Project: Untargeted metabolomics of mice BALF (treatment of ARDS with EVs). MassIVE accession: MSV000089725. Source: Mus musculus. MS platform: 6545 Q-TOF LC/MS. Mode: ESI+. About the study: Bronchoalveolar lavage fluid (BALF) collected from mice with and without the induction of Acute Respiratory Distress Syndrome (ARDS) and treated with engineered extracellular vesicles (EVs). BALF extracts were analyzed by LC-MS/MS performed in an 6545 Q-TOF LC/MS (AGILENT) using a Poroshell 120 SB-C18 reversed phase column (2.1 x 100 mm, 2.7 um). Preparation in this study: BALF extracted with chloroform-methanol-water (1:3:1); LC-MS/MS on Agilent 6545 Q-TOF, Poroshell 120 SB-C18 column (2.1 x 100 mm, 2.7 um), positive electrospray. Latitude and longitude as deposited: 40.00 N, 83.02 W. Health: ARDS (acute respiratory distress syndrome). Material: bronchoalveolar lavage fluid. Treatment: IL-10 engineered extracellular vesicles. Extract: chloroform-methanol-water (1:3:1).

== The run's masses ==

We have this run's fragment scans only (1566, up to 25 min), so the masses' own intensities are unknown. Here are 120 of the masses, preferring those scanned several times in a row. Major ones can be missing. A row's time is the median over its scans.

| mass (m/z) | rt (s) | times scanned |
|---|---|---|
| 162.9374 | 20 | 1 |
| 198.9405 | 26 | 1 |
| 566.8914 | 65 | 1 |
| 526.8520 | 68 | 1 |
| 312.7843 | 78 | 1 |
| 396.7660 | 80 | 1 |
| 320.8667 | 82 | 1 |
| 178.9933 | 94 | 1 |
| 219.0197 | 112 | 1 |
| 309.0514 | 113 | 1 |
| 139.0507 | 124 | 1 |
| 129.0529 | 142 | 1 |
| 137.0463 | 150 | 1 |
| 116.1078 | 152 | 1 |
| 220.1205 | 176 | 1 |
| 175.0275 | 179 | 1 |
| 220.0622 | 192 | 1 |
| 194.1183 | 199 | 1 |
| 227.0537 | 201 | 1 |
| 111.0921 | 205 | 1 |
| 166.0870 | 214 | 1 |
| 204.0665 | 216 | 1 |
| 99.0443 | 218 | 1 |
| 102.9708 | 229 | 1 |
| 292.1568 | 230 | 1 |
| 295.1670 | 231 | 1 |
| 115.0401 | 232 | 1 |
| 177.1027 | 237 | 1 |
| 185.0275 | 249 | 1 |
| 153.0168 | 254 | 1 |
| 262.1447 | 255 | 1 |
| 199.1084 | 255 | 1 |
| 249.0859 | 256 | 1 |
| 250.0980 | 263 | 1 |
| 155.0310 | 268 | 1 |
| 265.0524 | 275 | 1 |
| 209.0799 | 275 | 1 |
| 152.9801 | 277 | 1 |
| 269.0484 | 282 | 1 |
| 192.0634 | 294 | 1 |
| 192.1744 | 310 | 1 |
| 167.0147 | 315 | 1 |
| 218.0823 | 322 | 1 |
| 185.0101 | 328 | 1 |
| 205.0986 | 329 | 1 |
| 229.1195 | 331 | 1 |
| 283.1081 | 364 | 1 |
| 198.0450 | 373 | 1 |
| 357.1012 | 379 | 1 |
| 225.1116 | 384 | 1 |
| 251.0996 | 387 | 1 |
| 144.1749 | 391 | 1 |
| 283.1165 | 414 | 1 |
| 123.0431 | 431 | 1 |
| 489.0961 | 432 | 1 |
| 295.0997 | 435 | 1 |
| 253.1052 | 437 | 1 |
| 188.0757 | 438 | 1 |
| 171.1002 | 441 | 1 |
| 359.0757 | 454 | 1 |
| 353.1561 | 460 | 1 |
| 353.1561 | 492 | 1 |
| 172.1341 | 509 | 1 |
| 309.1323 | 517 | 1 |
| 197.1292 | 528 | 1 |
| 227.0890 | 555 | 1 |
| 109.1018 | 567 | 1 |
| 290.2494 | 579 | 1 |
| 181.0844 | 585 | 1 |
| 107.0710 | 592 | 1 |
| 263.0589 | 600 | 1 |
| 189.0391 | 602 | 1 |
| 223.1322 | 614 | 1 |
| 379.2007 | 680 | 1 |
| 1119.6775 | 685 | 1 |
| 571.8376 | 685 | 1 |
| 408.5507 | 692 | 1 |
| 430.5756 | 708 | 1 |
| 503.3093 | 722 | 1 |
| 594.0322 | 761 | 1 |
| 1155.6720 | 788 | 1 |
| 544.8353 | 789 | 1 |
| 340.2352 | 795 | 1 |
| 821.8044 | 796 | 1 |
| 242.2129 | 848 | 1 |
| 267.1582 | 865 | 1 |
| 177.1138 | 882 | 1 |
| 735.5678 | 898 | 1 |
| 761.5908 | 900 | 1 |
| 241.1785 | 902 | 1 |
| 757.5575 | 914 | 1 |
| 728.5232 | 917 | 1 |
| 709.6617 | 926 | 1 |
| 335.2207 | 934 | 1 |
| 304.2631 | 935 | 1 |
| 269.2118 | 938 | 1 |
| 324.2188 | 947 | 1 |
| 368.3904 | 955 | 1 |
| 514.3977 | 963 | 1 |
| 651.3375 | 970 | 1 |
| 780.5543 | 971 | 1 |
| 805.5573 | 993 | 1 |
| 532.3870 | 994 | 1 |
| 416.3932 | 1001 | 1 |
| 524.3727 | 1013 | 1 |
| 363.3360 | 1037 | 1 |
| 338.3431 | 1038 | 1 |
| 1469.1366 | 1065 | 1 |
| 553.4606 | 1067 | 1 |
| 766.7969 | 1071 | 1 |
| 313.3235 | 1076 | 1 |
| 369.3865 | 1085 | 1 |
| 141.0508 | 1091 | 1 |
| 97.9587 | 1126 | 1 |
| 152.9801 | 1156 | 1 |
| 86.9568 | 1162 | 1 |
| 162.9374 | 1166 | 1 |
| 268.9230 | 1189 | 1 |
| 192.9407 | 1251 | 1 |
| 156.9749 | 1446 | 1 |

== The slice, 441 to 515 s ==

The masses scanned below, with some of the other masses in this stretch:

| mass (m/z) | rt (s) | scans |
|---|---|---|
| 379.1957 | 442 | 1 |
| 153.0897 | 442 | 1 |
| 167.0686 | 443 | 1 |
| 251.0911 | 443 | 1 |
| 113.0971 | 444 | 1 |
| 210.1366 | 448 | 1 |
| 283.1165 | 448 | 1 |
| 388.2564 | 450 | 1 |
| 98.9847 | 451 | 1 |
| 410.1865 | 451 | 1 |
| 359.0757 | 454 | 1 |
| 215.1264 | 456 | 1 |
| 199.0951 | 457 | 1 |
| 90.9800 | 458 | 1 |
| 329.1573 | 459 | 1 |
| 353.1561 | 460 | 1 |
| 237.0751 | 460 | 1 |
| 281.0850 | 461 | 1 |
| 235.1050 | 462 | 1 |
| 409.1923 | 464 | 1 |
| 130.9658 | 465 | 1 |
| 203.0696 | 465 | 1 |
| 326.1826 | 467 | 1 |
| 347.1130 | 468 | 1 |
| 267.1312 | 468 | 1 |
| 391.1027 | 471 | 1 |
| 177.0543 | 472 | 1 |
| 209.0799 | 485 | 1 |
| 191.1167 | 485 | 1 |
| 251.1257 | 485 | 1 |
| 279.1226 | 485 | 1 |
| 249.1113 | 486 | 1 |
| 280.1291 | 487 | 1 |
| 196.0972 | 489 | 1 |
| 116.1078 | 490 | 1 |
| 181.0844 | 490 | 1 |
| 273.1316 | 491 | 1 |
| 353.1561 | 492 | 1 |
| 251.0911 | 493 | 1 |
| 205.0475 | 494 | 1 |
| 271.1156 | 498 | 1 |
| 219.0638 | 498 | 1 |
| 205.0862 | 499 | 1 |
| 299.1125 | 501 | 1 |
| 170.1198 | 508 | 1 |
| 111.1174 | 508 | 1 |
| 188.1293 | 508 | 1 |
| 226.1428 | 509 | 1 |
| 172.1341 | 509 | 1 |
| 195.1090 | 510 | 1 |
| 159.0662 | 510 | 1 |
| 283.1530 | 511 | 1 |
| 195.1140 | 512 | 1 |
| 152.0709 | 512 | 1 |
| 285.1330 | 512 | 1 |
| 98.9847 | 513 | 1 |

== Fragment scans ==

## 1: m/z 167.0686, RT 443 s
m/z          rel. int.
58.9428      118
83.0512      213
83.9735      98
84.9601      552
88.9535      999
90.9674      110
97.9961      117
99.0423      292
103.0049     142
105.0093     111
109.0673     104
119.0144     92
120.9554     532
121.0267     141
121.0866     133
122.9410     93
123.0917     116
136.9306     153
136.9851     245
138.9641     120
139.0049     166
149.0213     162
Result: Precursor loses C2H6O to 121.0267.

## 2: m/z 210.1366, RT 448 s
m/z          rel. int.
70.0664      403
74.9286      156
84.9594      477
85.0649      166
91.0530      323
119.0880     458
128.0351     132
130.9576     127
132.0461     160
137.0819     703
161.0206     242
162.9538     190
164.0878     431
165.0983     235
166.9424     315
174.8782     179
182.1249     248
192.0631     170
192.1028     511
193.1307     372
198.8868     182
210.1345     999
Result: Composition C9H16N5O+; not identified further. A better scan would help confirm this.

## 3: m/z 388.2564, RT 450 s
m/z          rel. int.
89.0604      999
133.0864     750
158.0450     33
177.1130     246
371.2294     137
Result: [M+NH4]+ of C16H34O9, probably Octaethylene glycol, OCCOCCOCCOCCOCCOCCOCCOCCO.
Chance of each structure for C16H34O9 [M+NH4]+: Octaethylene glycol, OCCOCCOCCOCCOCCOCCOCCOCCO (89%) | not listed (11%)
Peak formulas, by exact mass: 371.2294 C16H35O9+ (loss of NH3) | 177.1130 C8H17O4+ (*CCOCCOCCOCCO) | 133.0864 C6H13O3+ (*CCOCCOCCO) | 89.0604 C4H9O2+ (*CCOCCO)

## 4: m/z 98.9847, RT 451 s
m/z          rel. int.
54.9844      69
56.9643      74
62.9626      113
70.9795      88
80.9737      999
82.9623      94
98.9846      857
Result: Reads as inorganic or metal-containing ion.

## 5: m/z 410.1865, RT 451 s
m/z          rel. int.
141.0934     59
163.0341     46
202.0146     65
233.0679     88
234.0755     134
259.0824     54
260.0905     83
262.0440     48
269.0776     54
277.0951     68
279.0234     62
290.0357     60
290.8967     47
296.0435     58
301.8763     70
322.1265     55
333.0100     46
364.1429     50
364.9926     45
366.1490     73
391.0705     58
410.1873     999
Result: Precursor loses C2H6O to 364.1429.

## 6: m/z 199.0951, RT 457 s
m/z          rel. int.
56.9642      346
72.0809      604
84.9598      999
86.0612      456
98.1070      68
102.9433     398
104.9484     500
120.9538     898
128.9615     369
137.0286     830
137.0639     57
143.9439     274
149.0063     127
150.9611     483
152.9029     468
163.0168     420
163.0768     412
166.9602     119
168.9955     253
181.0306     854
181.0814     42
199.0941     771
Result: Unknown.

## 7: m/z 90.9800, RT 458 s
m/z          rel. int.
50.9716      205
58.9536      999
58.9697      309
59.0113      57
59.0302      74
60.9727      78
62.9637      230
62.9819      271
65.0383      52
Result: Reads as inorganic or metal-containing ion.

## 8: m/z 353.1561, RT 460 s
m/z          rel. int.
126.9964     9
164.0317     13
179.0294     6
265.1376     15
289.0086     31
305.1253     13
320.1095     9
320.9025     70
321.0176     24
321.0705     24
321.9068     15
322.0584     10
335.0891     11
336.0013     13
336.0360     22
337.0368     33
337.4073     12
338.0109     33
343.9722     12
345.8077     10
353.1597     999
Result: Tentative composition C16H26NaO7+. A better scan would help confirm this.

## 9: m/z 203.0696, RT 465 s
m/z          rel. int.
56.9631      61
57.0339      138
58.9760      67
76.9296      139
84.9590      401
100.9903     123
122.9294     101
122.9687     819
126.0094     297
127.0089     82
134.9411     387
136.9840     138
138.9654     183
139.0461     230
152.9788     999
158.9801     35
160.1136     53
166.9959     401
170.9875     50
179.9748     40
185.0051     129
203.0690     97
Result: No annotation.

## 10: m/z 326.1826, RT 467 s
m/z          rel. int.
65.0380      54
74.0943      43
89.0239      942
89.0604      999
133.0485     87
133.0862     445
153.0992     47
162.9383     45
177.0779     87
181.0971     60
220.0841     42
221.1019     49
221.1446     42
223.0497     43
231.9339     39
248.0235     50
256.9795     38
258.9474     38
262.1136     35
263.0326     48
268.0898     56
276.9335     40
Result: [M+NH4]+ of C13H24O8; best candidate, uncertain: 1,3,6,9,12,15,18-heptaoxacycloicosan-2-one, O=C1OCCOCCOCCOCCOCCOCCO1.
Chance of each structure for C13H24O8 [M+NH4]+: 1,3,6,9,12,15,18-heptaoxacycloicosan-2-one, O=C1OCCOCCOCCOCCOCCOCCO1 (70%) | not listed (30%)
Peak formulas, by exact mass: 221.1019 C9H17O6+ (loss of C4H11NO2) | 133.0862 C6H13O3+ (loss of C7H15NO5) | 133.0485 C5H9O4+ (loss of C8H19NO4) | 89.0604 C4H9O2+ | 89.0239 C3H5O3+ | 65.0380 C5H5+

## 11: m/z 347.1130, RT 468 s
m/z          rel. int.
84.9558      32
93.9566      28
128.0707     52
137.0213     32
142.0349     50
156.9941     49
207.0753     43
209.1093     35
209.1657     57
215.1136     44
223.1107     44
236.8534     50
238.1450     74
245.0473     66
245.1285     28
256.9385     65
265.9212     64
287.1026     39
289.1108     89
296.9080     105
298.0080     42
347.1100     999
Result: Elutes with scan 10, and together they fit one molecule, C13H24O8, as [M+NH4]+ there and [M+K]+ here. The ion is then C13H24KO8+.

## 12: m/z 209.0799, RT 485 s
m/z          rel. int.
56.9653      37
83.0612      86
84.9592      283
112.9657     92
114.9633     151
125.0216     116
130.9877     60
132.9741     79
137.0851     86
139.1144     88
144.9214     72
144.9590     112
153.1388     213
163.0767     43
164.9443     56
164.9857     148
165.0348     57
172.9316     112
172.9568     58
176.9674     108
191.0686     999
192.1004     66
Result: Tentative composition C11H13O4+. The call may need more than this one scan. Some main peaks are unassigned, so the spectrum may be mixed.

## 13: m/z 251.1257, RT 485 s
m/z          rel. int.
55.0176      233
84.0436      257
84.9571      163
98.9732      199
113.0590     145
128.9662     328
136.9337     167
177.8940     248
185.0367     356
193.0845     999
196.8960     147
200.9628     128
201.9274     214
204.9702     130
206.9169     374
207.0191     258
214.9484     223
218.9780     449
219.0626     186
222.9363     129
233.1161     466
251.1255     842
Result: Tentative composition C12H20NaO4+. A better scan would help confirm this. Some main peaks are unassigned, so the spectrum may be mixed.

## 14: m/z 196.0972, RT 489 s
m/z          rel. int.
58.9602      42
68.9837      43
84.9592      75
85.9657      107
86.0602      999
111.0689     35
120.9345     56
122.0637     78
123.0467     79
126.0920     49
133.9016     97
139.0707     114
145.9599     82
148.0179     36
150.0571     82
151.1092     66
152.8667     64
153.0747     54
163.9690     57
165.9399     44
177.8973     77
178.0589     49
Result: Tentative composition C10H14NO3+.
Peak formulas, by exact mass: 126.0920 C7H12NO+ (loss of C3H2O2) | 86.0602 C4H8NO+ (loss of C6H6O2)

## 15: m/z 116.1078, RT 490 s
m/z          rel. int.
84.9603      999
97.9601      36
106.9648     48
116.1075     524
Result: Composition C6H14NO+; not identified further. Some main peaks are unassigned, so the spectrum may be mixed.

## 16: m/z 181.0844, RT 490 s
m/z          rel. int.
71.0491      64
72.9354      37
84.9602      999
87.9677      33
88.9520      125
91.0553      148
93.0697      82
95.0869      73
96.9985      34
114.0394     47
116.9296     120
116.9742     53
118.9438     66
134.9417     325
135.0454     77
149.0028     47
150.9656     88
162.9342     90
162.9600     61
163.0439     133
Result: No confident match or formula.

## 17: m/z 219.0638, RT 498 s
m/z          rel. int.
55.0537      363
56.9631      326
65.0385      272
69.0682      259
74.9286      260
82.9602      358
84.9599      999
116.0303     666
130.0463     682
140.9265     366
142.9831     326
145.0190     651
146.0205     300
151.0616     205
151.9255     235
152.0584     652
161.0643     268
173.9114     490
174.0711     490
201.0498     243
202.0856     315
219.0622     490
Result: No annotation.

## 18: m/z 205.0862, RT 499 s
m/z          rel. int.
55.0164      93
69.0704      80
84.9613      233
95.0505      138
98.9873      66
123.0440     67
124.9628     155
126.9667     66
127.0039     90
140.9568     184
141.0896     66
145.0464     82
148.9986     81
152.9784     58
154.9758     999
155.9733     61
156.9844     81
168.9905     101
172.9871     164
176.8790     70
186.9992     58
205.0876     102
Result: Unknown.

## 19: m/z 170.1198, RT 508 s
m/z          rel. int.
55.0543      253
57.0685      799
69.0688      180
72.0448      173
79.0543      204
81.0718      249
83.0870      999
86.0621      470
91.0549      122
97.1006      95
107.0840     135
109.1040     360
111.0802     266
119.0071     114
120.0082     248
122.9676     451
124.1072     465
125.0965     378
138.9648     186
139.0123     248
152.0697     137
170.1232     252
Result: Tentative composition C9H16NO2+. Another ion of the same compound would help confirm this.

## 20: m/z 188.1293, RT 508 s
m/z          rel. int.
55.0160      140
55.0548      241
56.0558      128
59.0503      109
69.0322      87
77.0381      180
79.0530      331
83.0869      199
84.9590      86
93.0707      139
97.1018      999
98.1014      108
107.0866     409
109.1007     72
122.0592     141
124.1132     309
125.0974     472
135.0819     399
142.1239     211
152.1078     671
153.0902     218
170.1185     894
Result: Ion C9H18NO3+, likely [M+H]+ of C9H17NO3; structure open.
Chance of each structure for C9H17NO3 [M+H]+: 9-amino-9-oxononanoic acid, NC(=O)CCCCCCCC(=O)O (52%) | 8-amino-7-oxononanoic acid, CC(N)C(=O)CCCCCC(=O)O (7%) | 8-amino-2-methyl-8-oxooctanoic acid, CC(CCCCCC(N)=O)C(=O)O (5%) | not listed (36%)
Peak formulas, by exact mass: 170.1185 C9H16NO2+ (loss of H2O) | 153.0902 C9H13O2+ (loss of H2O + NH3) | 152.1078 C9H14NO+ (loss of 2 H2O) | 142.1239 C8H16NO+ (loss of CH2O2) | 135.0819 C9H11O+ (loss of 2 H2O + NH3) | 125.0974 C8H13O+ (loss of CH5NO2) | 124.1132 C8H14N+ (loss of CH2O2 + H2O) | 122.0592 C7H8NO+ | 109.1007 C8H13+ (loss of CH5NO3) | 107.0866 C8H11+ | 97.1018 C7H13+ (loss of C2H5NO3) | 93.0707 C7H9+ | 83.0869 C6H11+ (loss of C3H7NO3) | 79.0530 C6H7+ | 77.0381 C6H5+ | 59.0503 C3H7O+ (loss of C6H11NO2) | 55.0548 C4H7+ (loss of C5H11NO3)

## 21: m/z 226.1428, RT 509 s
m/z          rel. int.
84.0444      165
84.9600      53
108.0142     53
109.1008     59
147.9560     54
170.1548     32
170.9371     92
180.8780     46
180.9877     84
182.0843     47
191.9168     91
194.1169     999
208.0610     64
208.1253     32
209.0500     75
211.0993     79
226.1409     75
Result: Precursor loses CH4O to 194.1169.

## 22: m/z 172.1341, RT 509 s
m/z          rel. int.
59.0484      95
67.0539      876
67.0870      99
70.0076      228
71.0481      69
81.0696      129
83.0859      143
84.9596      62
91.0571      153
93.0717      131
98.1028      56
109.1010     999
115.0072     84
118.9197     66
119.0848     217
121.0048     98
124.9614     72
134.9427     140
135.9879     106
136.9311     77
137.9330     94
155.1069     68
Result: Composition C9H18NO2+; not identified further.
Peak formulas, by exact mass: 155.1069 C9H15O2+ (loss of NH3) | 119.0848 C9H11+ (loss of 2 H2O + NH3) | 109.1010 C8H13+ (loss of CH5NO2) | 83.0859 C6H11+ (loss of C3H7NO2) | 81.0696 C6H9+ (loss of C3H9NO2) | 71.0481 C4H7O+ (loss of C5H11NO) | 67.0539 C5H7+ (loss of C4H11NO2) | 59.0484 C3H7O+ (loss of C6H11NO)

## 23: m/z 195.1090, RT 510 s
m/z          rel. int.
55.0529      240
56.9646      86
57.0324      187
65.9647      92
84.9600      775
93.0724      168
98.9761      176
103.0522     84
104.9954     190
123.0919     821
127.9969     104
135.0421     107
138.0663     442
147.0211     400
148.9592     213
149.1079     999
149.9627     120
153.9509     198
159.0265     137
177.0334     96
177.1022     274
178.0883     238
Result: Unknown.

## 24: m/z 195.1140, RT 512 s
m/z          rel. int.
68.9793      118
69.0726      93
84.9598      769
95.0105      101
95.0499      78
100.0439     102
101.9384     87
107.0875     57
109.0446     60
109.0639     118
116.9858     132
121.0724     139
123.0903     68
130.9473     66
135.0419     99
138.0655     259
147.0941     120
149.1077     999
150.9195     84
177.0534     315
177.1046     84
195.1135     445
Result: Ion C10H15N2O2+, likely [M+H]+ of C10H14N2O2; structure open.

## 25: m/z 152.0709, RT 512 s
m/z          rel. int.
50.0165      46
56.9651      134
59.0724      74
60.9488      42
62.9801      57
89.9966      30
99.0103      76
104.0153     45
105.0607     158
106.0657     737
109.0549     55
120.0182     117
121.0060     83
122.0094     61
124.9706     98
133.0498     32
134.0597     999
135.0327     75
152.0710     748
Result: Ion C8H10NO2+, likely [M+H]+ of C8H9NO2; structure open.
Chance of each structure for C8H9NO2 [M+H]+: N-Methylanthranilic Acid, CNc1ccccc1C(=O)O (36%) | 2-Amino-3-methylbenzoic acid, Cc1cccc(C(=O)O)c1N (6%) | Microindolinone A, O=C1c2cc[nH]c2CCC1O (4%) | not listed (54%)
Peak formulas, by exact mass: 152.0710 C8H10NO2+ precursor | 134.0597 C8H8NO+ (loss of H2O) | 106.0657 C7H8N+ (loss of CH2O2)

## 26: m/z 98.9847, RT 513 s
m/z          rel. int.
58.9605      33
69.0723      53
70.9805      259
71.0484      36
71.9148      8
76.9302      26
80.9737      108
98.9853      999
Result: Reads as inorganic or metal-containing ion.

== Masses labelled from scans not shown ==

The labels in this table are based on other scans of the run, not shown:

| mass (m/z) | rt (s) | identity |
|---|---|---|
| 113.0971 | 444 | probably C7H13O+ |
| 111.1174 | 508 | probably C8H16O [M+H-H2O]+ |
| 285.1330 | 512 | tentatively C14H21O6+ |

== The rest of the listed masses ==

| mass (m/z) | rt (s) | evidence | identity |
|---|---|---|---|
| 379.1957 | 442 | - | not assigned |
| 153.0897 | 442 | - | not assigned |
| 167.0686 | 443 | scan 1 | not assigned |
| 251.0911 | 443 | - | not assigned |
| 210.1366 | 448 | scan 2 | probably C9H16N5O+ |
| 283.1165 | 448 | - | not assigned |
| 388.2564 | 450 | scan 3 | likely Octaethylene glycol, C16H34O9 [M+NH4]+, usually a lab contaminant |
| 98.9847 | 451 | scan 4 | probably an inorganic or metal-containing ion |
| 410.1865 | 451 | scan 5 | not assigned |
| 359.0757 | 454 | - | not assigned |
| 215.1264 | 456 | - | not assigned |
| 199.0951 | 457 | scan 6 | not assigned |
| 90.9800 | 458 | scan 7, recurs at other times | probably an inorganic or metal-containing ion (perhaps background, or a peak's tail) |
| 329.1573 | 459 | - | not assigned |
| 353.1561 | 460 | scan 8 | tentatively C16H26NaO7+ |
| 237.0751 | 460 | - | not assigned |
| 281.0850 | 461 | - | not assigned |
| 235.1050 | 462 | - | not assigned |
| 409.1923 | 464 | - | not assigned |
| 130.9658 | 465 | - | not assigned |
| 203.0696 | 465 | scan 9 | not assigned |
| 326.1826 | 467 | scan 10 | tentatively 1,3,6,9,12,15,18-heptaoxacycloicosan-2-one, C13H24O8 [M+NH4]+, usually a lab contaminant |
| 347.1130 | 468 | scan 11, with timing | probably [M+K]+ of the molecule that gives 326.1826 (tentatively 1,3,6,9,12,15,18-heptaoxacycloicosan-2-one), usually a lab contaminant |
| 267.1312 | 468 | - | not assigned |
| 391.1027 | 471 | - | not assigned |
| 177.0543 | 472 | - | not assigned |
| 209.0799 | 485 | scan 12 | tentatively C11H13O4+ (the spectrum may be mixed) |
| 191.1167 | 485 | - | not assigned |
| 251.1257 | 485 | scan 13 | tentatively C12H20NaO4+ (the spectrum may be mixed) |
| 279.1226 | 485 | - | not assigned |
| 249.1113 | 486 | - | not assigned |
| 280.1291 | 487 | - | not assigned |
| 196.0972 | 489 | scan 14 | tentatively C10H14NO3+ |
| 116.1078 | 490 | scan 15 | probably C6H14NO+ (the spectrum may be mixed) |
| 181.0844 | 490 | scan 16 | not assigned |
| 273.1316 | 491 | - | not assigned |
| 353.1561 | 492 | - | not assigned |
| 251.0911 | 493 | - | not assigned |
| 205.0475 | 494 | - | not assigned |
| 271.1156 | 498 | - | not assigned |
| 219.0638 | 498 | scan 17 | not assigned |
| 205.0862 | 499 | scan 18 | not assigned |
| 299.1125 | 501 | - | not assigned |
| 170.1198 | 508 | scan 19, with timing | probably [M+H-H2O]+ of the molecule that gives 188.1293 (C9H17NO3) |
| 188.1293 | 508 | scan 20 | probably C9H17NO3 [M+H]+ |
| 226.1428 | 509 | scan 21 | not assigned |
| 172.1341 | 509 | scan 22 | C9H18NO2+ |
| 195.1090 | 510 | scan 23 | not assigned |
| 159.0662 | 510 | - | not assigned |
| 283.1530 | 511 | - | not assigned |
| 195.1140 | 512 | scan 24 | probably C10H14N2O2 [M+H]+ |
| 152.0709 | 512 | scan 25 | probably C8H9NO2 [M+H]+ |
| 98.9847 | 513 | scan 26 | probably an inorganic or metal-containing ion |

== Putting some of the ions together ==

- At 467 s, 2 masses probably come from one molecule, tentatively 1,3,6,9,12,15,18-heptaoxacycloicosan-2-one (C13H24O8), usually a lab contaminant: 326.1826 [M+NH4]+ and 347.1130 [M+K]+.
- At 508 s, 2 masses probably come from one molecule, C9H17NO3: 188.1293 [M+H]+ and 170.1198 [M+H-H2O]+.